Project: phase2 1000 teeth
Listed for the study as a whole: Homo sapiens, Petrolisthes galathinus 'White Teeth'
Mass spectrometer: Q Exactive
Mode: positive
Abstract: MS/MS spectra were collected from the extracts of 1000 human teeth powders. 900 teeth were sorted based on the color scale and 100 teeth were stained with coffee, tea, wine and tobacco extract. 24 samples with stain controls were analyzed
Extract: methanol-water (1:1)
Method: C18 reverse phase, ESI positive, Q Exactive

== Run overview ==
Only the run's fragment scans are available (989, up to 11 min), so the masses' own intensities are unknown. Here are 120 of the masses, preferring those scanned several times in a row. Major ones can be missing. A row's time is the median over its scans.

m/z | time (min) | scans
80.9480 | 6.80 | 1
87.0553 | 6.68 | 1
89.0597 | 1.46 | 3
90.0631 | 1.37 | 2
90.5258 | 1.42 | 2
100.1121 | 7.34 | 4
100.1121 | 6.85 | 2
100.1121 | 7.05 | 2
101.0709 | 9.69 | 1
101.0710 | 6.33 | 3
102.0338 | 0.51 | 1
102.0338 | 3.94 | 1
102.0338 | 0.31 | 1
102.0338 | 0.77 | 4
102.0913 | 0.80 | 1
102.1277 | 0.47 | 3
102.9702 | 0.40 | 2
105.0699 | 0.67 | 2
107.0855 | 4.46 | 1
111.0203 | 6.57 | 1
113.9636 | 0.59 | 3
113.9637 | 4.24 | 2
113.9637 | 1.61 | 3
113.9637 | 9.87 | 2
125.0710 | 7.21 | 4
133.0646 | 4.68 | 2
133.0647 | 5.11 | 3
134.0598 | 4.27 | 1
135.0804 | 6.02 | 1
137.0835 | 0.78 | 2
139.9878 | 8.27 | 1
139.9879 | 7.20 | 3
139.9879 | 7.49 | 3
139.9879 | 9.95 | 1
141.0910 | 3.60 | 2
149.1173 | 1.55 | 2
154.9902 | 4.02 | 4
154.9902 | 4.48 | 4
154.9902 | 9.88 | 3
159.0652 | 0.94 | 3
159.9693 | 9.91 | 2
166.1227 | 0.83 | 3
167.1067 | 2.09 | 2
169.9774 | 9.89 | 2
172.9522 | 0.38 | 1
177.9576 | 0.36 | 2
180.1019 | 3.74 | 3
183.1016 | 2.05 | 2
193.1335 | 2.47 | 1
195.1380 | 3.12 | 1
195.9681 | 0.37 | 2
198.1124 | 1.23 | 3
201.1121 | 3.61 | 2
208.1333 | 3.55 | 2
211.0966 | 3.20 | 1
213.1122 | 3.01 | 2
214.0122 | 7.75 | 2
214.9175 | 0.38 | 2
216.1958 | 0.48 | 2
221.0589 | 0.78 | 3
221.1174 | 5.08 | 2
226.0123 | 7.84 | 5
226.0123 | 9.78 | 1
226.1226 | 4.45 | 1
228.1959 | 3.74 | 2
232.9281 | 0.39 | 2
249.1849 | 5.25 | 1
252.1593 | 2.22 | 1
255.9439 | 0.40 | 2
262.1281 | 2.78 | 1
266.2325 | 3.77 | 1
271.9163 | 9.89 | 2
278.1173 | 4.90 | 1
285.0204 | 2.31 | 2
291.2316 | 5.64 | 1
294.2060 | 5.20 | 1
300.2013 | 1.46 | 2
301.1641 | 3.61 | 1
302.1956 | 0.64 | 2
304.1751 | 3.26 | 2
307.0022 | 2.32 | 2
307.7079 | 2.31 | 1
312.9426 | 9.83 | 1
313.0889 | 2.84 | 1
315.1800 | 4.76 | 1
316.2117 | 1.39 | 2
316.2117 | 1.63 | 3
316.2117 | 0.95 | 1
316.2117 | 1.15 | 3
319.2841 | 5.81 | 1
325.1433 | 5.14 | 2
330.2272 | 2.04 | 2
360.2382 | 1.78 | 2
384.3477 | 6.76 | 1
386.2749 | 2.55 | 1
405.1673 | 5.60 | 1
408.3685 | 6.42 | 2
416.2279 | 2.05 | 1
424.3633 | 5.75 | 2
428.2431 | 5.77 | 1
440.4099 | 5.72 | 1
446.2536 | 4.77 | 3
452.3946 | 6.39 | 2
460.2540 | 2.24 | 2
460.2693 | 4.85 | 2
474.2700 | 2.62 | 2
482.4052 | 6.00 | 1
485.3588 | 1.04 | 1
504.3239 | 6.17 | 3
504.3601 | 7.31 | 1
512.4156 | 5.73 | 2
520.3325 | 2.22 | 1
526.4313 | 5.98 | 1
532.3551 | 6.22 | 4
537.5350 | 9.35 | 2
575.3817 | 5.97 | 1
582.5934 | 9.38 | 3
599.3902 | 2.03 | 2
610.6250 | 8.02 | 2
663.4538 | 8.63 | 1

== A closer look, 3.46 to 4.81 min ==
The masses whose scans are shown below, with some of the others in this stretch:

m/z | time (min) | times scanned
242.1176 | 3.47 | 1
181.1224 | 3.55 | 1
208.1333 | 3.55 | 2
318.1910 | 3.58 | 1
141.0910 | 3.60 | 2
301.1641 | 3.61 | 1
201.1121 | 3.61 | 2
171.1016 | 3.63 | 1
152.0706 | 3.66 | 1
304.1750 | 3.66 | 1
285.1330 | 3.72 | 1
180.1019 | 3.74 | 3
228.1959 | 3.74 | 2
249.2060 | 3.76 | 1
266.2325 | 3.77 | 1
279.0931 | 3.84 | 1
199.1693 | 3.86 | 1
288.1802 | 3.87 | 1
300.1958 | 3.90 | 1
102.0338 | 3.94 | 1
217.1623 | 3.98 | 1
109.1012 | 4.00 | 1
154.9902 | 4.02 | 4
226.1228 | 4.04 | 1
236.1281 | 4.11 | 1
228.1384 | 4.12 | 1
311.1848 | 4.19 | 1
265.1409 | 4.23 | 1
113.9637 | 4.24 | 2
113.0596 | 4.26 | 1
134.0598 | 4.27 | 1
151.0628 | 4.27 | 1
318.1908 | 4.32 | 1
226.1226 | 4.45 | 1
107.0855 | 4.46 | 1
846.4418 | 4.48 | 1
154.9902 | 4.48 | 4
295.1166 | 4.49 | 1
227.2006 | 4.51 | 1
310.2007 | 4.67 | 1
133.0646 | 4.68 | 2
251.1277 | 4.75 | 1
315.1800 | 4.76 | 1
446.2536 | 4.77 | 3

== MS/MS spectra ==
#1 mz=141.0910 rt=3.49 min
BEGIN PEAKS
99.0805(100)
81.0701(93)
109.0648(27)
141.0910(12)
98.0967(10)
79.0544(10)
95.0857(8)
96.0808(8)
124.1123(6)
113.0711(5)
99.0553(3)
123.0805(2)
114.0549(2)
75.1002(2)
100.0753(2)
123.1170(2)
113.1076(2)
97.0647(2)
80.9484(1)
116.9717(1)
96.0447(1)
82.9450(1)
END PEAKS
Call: The ion is C8H13O2+. Confidence 1.00.
Peaks:
  141.0910: C8H13O2+ precursor
  109.0648: C7H9O+ (loss of CH4O)
  99.0805: C6H11O+ (loss of C2H2O)
  95.0857: C7H11+ (loss of CH2O2)
  81.0701: C6H9+ (loss of C2H4O2)
  79.0544: C6H7+ (loss of C2H6O2)

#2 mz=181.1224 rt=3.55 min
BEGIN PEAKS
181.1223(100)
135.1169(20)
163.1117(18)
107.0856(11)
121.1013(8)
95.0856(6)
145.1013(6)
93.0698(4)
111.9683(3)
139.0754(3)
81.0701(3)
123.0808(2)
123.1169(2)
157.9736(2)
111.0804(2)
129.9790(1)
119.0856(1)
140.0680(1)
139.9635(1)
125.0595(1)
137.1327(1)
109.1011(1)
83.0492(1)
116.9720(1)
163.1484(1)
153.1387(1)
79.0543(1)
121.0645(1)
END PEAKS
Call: C11H16O2, seen as [M+H]+. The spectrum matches Dihydroactinidiolide, CC1(C)CCCC2(C)OC(=O)C=C12 (MSI level 2). A positional isomer or stereoisomer could give the same spectrum. Compound class: Organoheterocyclic compounds / Benzofurans.
Peaks:
  181.1223: C11H17O2+ precursor
  163.1117: C11H15O+ (loss of H2O)
  145.1013: C11H13+ (loss of 2 H2O)
  139.0754: C8H11O2+ (loss of C3H6)
  137.1327: C10H17+ (loss of CO2)
  135.1169: C10H15+ (loss of CH2O2)
  125.0595: C7H9O2+ (loss of C4H8)
  123.0808: C8H11O+ (loss of C3H6O)
  121.1013: C9H13+ (loss of C2H4O2)
  119.0856: C9H11+ (loss of C2H6O2)
  109.1011: C8H13+ (loss of C3H4O2)
  107.0856: C8H11+ (loss of C3H6O2)
  95.0856: C7H11+ (loss of C4H6O2)
  93.0698: C7H9+ (loss of C4H8O2)
  81.0701: C6H9+

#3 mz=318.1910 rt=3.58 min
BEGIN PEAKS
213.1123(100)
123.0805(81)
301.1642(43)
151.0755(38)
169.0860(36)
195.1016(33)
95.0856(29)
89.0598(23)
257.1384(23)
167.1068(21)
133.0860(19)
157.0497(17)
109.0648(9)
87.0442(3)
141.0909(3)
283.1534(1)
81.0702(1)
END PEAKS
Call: Ion C15H28NO6+, likely [M+NH4]+ of C15H24O6; structure open. Confidence 0.86.
Peaks:
  301.1642: C15H25O6+ (loss of NH3)
  257.1384: C13H21O5+ (loss of C2H7NO)
  213.1123: C11H17O4+
  169.0860: C9H13O3+
  167.1068: C10H15O2+
  157.0497: C7H9O4+
  151.0755: C9H11O2+
  133.0860: C6H13O3+
  123.0805: C8H11O+
  109.0648: C7H9O+
  95.0856: C7H11+
  89.0598: C4H9O2+

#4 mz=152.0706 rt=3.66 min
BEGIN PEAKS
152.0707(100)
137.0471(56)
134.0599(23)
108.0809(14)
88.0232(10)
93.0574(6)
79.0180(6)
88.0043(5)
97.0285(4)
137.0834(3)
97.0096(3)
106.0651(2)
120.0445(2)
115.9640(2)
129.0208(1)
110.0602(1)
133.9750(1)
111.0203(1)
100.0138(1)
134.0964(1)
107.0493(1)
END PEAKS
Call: The ion is C8H10NO2+. Confidence 1.00. Likely class: Benzene and substituted derivatives. May be an in-source fragment.
Peaks:
  152.0707: C8H10NO2+ precursor
  137.0471: C7H7NO2+•
  134.0599: C8H8NO+ (loss of H2O)
  108.0809: C7H10N+ (loss of CO2)
  97.0285: C5H5O2+ (loss of C3H5N)
  93.0574: C6H7N+•
  79.0180: C5H3O+ (loss of C3H7NO)

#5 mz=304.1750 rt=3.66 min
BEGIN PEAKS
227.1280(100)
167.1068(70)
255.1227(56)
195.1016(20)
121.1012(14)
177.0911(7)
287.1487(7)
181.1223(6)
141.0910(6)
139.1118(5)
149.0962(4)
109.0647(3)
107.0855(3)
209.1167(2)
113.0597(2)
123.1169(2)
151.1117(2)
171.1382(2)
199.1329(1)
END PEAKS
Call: The ion is C14H26NO6+. Confidence 1.00.
Peaks:
  287.1487: C14H23O6+ (loss of NH3)
  255.1227: C13H19O5+
  227.1280: C12H19O4+ (loss of C2H7NO2)
  195.1016: C11H15O3+
  181.1223: C11H17O2+
  177.0911: C11H13O2+
  167.1068: C10H15O2+
  141.0910: C8H13O2+
  139.1118: C9H15O+
  121.1012: C9H13+

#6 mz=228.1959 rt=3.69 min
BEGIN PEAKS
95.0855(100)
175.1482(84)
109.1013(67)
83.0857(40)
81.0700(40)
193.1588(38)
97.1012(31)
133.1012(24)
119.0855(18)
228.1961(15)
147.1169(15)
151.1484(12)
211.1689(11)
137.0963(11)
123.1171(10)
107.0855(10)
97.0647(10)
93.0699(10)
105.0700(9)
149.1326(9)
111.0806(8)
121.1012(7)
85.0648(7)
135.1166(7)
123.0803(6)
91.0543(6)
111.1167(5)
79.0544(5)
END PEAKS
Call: The ion is C13H26NO2+. Confidence 1.00. Likely class: Fatty Acyls.
Peaks:
  228.1961: C13H26NO2+ precursor
  211.1689: C13H23O2+ (loss of NH3)
  193.1588: C13H21O+ (loss of H2O + NH3)
  175.1482: C13H19+ (loss of 2 H2O + NH3)
  151.1484: C11H19+ (loss of C2H7NO2)
  149.1326: C11H17+
  147.1169: C11H15+
  135.1166: C10H15+
  133.1012: C10H13+
  123.1171: C9H15+
  123.0803: C8H11O+
  121.1012: C9H13+
  119.0855: C9H11+
  111.1167: C8H15+
  111.0806: C7H11O+
  109.1013: C8H13+
  107.0855: C8H11+
  105.0700: C8H9+
  97.1012: C7H13+
  97.0647: C6H9O+
  95.0855: C7H11+
  93.0699: C7H9+
  91.0543: C7H7+
  85.0648: C5H9O+
  83.0857: C6H11+
  81.0700: C6H9+
  79.0544: C6H7+

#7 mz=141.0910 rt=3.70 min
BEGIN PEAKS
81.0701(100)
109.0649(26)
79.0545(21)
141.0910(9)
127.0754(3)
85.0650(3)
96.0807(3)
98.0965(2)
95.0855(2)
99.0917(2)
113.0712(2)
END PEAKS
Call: The ion is C8H13O2+. Confidence 1.00.
Peaks:
  141.0910: C8H13O2+ precursor
  109.0649: C7H9O+ (loss of CH4O)
  81.0701: C6H9+ (loss of C2H4O2)
  79.0545: C6H7+ (loss of C2H6O2)

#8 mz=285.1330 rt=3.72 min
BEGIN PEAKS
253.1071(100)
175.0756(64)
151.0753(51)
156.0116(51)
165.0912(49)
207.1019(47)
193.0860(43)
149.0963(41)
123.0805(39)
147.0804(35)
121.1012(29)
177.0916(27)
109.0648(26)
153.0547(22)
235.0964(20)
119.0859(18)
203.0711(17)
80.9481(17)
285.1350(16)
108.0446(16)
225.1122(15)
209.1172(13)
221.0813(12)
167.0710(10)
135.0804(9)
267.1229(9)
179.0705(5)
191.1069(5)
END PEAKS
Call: Ion C14H21O6+, likely [M+H]+ of C14H20O6; structure open. Confidence 0.89.
Peaks:
  285.1350: C14H21O6+ precursor
  267.1229: C14H19O5+ (loss of H2O)
  253.1071: C13H17O5+ (loss of CH4O)
  235.0964: C13H15O4+
  225.1122: C12H17O4+ (loss of C2H4O2)
  221.0813: C12H13O4+
  209.1172: C12H17O3+ (loss of C2H4O3)
  207.1019: C12H15O3+ (loss of C2H6O3)
  203.0711: C12H11O3+
  193.0860: C11H13O3+ (loss of C3H8O3)
  191.1069: C12H15O2+ (loss of C2H6O4)
  179.0705: C10H11O3+
  177.0916: C11H13O2+
  175.0756: C11H11O2+
  167.0710: C9H11O3+
  165.0912: C10H13O2+
  153.0547: C8H9O3+
  151.0753: C9H11O2+
  149.0963: C10H13O+
  147.0804: C10H11O+
  135.0804: C9H11O+
  123.0805: C8H11O+
  121.1012: C9H13+
  119.0859: C9H11+
  109.0648: C7H9O+

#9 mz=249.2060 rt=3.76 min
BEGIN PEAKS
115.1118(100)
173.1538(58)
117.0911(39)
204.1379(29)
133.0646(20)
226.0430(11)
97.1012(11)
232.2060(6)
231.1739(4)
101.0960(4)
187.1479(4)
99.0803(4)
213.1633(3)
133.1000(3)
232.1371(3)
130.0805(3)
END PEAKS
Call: Ion C13H29O4+, likely [M+H]+ of C13H28O4; structure open. Confidence 0.93. Likely class: Organooxygen compounds.
Candidates for C13H28O4 [M+H]+, with the chance of each:
  Tri(propylene glycol) butyl ether, CCCCOCC(C)OCC(C)OCC(C)O 18%
  2-[2-(2-butoxypropoxy)propoxy]propan-1-ol, CCCCOC(C)COC(C)COC(C)CO 5%
  3-[3-(3-butoxypropoxy)propoxy]propan-1-ol, CCCCOCCCOCCCOCCCO 4%
  none of these 73%
Peaks:
  173.1538: C10H21O2+ (loss of C3H8O2)
  117.0911: C6H13O2+
  115.1118: C7H15O+
  101.0960: C6H13O+
  97.1012: C7H13+

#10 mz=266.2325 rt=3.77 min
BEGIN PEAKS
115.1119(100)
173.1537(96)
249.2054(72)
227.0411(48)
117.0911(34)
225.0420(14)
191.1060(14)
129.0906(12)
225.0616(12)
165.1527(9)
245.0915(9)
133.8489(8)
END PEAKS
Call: Elutes with scan 9, and together they fit one molecule, C13H28O4, as [M+H]+ there and [M+NH4]+ here. Tentatively Tri(propylene glycol) butyl ether, CCCCOCC(C)OCC(C)OCC(C)O (C13H28O4, [M+NH4]+). Confidence 0.68. Likely class: Organooxygen compounds.
Candidates for C13H28O4 [M+NH4]+, with the chance of each:
  Tri(propylene glycol) butyl ether, CCCCOCC(C)OCC(C)OCC(C)O 68%
  3-[3-(3-butoxypropoxy)propoxy]propan-1-ol, CCCCOCCCOCCCOCCCO 8%
  none of these 24%
Peaks:
  249.2054: C13H29O4+ (loss of NH3)
  173.1537: C10H21O2+
  129.0906: C7H13O2+
  117.0911: C6H13O2+
  115.1119: C7H15O+

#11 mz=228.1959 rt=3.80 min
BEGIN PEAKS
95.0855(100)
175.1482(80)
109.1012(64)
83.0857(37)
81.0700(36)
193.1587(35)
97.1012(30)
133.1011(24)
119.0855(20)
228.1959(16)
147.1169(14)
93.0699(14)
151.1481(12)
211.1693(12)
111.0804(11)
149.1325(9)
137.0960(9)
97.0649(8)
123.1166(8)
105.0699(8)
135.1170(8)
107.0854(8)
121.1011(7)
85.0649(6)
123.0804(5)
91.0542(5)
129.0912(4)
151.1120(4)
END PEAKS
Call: The ion is C13H26NO2+. Confidence 1.00. Likely class: Fatty Acyls.
Peaks:
  228.1959: C13H26NO2+ precursor
  211.1693: C13H23O2+ (loss of NH3)
  193.1587: C13H21O+ (loss of H2O + NH3)
  175.1482: C13H19+ (loss of 2 H2O + NH3)
  151.1481: C11H19+ (loss of C2H7NO2)
  151.1120: C10H15O+
  149.1325: C11H17+
  147.1169: C11H15+
  135.1170: C10H15+
  133.1011: C10H13+
  129.0912: C7H13O2+ (loss of C6H13N)
  123.1166: C9H15+
  123.0804: C8H11O+
  121.1011: C9H13+
  119.0855: C9H11+
  111.0804: C7H11O+
  109.1012: C8H13+
  107.0854: C8H11+
  105.0699: C8H9+
  97.1012: C7H13+
  97.0649: C6H9O+
  95.0855: C7H11+
  93.0699: C7H9+
  91.0542: C7H7+
  85.0649: C5H9O+
  83.0857: C6H11+
  81.0700: C6H9+

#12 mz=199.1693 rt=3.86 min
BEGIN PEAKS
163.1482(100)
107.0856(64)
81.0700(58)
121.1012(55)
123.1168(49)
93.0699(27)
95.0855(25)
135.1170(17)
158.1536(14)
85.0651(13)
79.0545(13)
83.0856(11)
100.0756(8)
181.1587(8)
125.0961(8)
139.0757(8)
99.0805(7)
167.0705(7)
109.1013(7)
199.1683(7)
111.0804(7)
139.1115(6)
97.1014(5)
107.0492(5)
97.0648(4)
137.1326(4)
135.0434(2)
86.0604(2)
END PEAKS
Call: The ion is C12H23O2+. Confidence 1.00.
Peaks:
  199.1683: C12H23O2+ precursor
  181.1587: C12H21O+ (loss of H2O)
  163.1482: C12H19+ (loss of 2 H2O)
  139.1115: C9H15O+ (loss of C3H8O)
  135.1170: C10H15+
  125.0961: C8H13O+ (loss of C4H10O)
  123.1168: C9H15+ (loss of C3H8O2)
  121.1012: C9H13+
  111.0804: C7H11O+ (loss of C5H12O)
  109.1013: C8H13+ (loss of C4H10O2)
  107.0856: C8H11+
  99.0805: C6H11O+
  97.1014: C7H13+
  95.0855: C7H11+
  93.0699: C7H9+
  85.0651: C5H9O+
  83.0856: C6H11+
  81.0700: C6H9+
  79.0545: C6H7+

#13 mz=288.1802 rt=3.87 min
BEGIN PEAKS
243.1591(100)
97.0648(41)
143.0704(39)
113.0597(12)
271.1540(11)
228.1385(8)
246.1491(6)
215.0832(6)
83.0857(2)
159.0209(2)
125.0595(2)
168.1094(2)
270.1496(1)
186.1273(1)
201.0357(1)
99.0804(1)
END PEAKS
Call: The ion is C14H26NO5+. Confidence 0.92.
Peaks:
  271.1540: C14H23O5+ (loss of NH3)
  243.1591: C13H23O4+ (loss of CH3NO)
  143.0704: C7H11O3+
  113.0597: C6H9O2+
  97.0648: C6H9O+

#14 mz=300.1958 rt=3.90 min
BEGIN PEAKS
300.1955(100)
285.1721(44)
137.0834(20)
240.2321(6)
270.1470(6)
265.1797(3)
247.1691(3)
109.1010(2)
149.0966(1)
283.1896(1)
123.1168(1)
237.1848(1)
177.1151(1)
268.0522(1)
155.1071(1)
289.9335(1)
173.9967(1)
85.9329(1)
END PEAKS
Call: Best ion formula, uncertain: C19H26NO2+. Confidence 0.79.
Peaks:
  300.1955: C19H26NO2+ precursor
  285.1721: C18H23NO2+•
  247.1691: C16H23O2+ (loss of C3H3N)
  137.0834: C8H11NO+•

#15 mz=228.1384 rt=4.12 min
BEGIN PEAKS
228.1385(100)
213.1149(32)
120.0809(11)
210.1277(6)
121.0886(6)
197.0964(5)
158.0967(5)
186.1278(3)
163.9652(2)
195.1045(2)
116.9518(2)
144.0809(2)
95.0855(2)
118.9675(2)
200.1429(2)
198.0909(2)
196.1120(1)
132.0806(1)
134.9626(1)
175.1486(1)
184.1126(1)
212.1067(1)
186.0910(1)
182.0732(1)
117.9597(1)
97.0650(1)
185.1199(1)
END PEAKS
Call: The ion is C15H18NO+. Confidence 1.00.
Peaks:
  228.1385: C15H18NO+ precursor
  213.1149: C14H15NO+•
  210.1277: C15H16N+ (loss of H2O)
  200.1429: C14H18N+ (loss of CO)
  198.0909: C13H12NO+ (loss of C2H6)
  197.0964: C14H13O+ (loss of CH5N)
  196.1120: C14H14N+ (loss of CH4O)
  186.1278: C13H16N+ (loss of C2H2O)
  158.0967: C11H12N+ (loss of C4H6O)
  144.0809: C10H10N+ (loss of C5H8O)
  121.0886: C8H11N+•
  120.0809: C8H10N+
  95.0855: C7H11+

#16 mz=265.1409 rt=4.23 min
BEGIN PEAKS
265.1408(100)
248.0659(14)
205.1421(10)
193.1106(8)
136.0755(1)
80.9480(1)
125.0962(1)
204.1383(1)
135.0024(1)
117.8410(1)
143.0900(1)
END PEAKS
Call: The ion is C13H22NaO4+. Another ion of the same compound would help confirm this.

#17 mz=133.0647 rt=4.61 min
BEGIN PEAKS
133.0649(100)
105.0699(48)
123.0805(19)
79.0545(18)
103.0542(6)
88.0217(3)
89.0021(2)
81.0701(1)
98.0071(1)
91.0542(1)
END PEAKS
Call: The ion is C9H9O+. Confidence 1.00. Likely class: Benzene and substituted derivatives.
Peaks:
  133.0649: C9H9O+ precursor
  105.0699: C8H9+ (loss of CO)
  103.0542: C8H7+ (loss of CH2O)
  79.0545: C6H7+ (loss of C3H2O)

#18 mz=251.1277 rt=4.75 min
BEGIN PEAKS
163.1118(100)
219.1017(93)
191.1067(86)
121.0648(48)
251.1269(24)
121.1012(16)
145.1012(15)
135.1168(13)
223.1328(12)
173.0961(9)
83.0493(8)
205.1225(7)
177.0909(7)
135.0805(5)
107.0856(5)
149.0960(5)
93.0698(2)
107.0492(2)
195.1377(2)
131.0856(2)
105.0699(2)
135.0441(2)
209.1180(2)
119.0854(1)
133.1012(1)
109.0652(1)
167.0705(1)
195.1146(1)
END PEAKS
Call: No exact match. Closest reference: Genipin, COC(=O)C1=COC(O)C2C(CO)=CCC12 ([M+H-H2O]+ 209.0808), shifted by +42.0470 (+C3H6). Ion formula C14H19O4+. Treat the relationship as a lead only.
Peaks:
  251.1269: C14H19O4+ precursor
  223.1328: C13H19O3+ (loss of CO)
  219.1017: C13H15O3+ (loss of CH4O)
  209.1180: C12H17O3+ (loss of C2H2O)
  205.1225: C13H17O2+ (loss of CH2O2)
  191.1067: C12H15O2+ (loss of C2H4O2)
  173.0961: C12H13O+ (loss of C2H6O3)
  167.0705: C9H11O3+ (loss of C5H8O)
  163.1118: C11H15O+ (loss of C3H4O3)
  149.0960: C10H13O+
  145.1012: C11H13+
  135.1168: C10H15+
  135.0805: C9H11O+
  133.1012: C10H13+
  121.1012: C9H13+
  121.0648: C8H9O+
  109.0652: C7H9O+
  107.0492: C7H7O+
  105.0699: C8H9+
  93.0698: C7H9+

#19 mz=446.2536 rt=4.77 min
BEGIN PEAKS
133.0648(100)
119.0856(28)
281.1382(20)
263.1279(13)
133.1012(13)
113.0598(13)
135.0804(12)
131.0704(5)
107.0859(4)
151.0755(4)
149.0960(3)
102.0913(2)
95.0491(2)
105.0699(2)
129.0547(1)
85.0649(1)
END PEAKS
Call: The ion is C25H36NO6+. Confidence 0.99.
Peaks:
  281.1382: C15H21O5+
  263.1279: C15H19O4+
  135.0804: C9H11O+
  133.1012: C10H13+
  133.0648: C9H9O+
  131.0704: C6H11O3+
  119.0856: C9H11+
  113.0598: C6H9O2+

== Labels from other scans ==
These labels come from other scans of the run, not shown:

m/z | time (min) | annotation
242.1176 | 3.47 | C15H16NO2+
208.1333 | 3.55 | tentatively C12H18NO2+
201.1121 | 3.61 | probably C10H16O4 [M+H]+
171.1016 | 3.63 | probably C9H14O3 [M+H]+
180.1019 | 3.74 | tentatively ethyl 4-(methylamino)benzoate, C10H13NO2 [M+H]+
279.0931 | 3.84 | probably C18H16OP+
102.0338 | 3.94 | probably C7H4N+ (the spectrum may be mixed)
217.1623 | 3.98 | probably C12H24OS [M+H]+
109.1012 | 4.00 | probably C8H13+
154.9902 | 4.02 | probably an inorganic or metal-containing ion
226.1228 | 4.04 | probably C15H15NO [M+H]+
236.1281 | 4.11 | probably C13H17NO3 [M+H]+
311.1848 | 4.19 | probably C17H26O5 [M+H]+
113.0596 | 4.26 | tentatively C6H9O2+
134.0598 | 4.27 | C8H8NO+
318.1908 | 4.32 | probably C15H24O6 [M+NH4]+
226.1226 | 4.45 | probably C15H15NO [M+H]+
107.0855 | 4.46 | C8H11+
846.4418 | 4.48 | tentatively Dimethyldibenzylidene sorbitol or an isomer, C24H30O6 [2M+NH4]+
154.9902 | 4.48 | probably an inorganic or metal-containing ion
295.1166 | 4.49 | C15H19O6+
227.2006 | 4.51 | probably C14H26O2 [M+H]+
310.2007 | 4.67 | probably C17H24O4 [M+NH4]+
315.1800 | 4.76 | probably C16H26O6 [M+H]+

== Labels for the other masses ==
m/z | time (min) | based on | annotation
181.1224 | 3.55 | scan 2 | putatively Dihydroactinidiolide, C11H16O2 [M+H]+
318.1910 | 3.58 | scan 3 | probably C15H24O6 [M+NH4]+
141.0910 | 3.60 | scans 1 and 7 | C8H13O2+
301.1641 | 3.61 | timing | probably [M+H]+ of the molecule that gives 318.1910 (C15H24O6)
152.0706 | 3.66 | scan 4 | C8H10NO2+
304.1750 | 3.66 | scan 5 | C14H26NO6+
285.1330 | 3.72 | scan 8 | probably C14H20O6 [M+H]+
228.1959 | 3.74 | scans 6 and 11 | C13H26NO2+
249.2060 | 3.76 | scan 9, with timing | probably [M+H]+ of the molecule that gives 266.2325 (tentatively Tri(propylene glycol) butyl ether), usually a lab contaminant
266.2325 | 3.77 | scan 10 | tentatively Tri(propylene glycol) butyl ether, C13H28O4 [M+NH4]+, usually a lab contaminant
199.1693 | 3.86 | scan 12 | C12H23O2+
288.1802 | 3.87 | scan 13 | C14H26NO5+
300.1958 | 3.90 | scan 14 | tentatively C19H26NO2+
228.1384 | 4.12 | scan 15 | C15H18NO+
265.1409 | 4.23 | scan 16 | probably C13H22NaO4+
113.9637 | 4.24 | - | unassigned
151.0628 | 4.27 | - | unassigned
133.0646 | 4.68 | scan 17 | C9H9O+
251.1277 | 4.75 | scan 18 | C14H19O4+
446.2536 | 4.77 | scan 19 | C25H36NO6+

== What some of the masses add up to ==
- At 3.58 min, 2 masses probably come from one molecule, C15H24O6: 318.1910 [M+NH4]+ and 301.1641 [M+H]+.
- At 3.77 min, 2 masses probably come from one molecule, tentatively Tri(propylene glycol) butyl ether (C13H28O4), usually a lab contaminant: 266.2325 [M+NH4]+ and 249.2060 [M+H]+.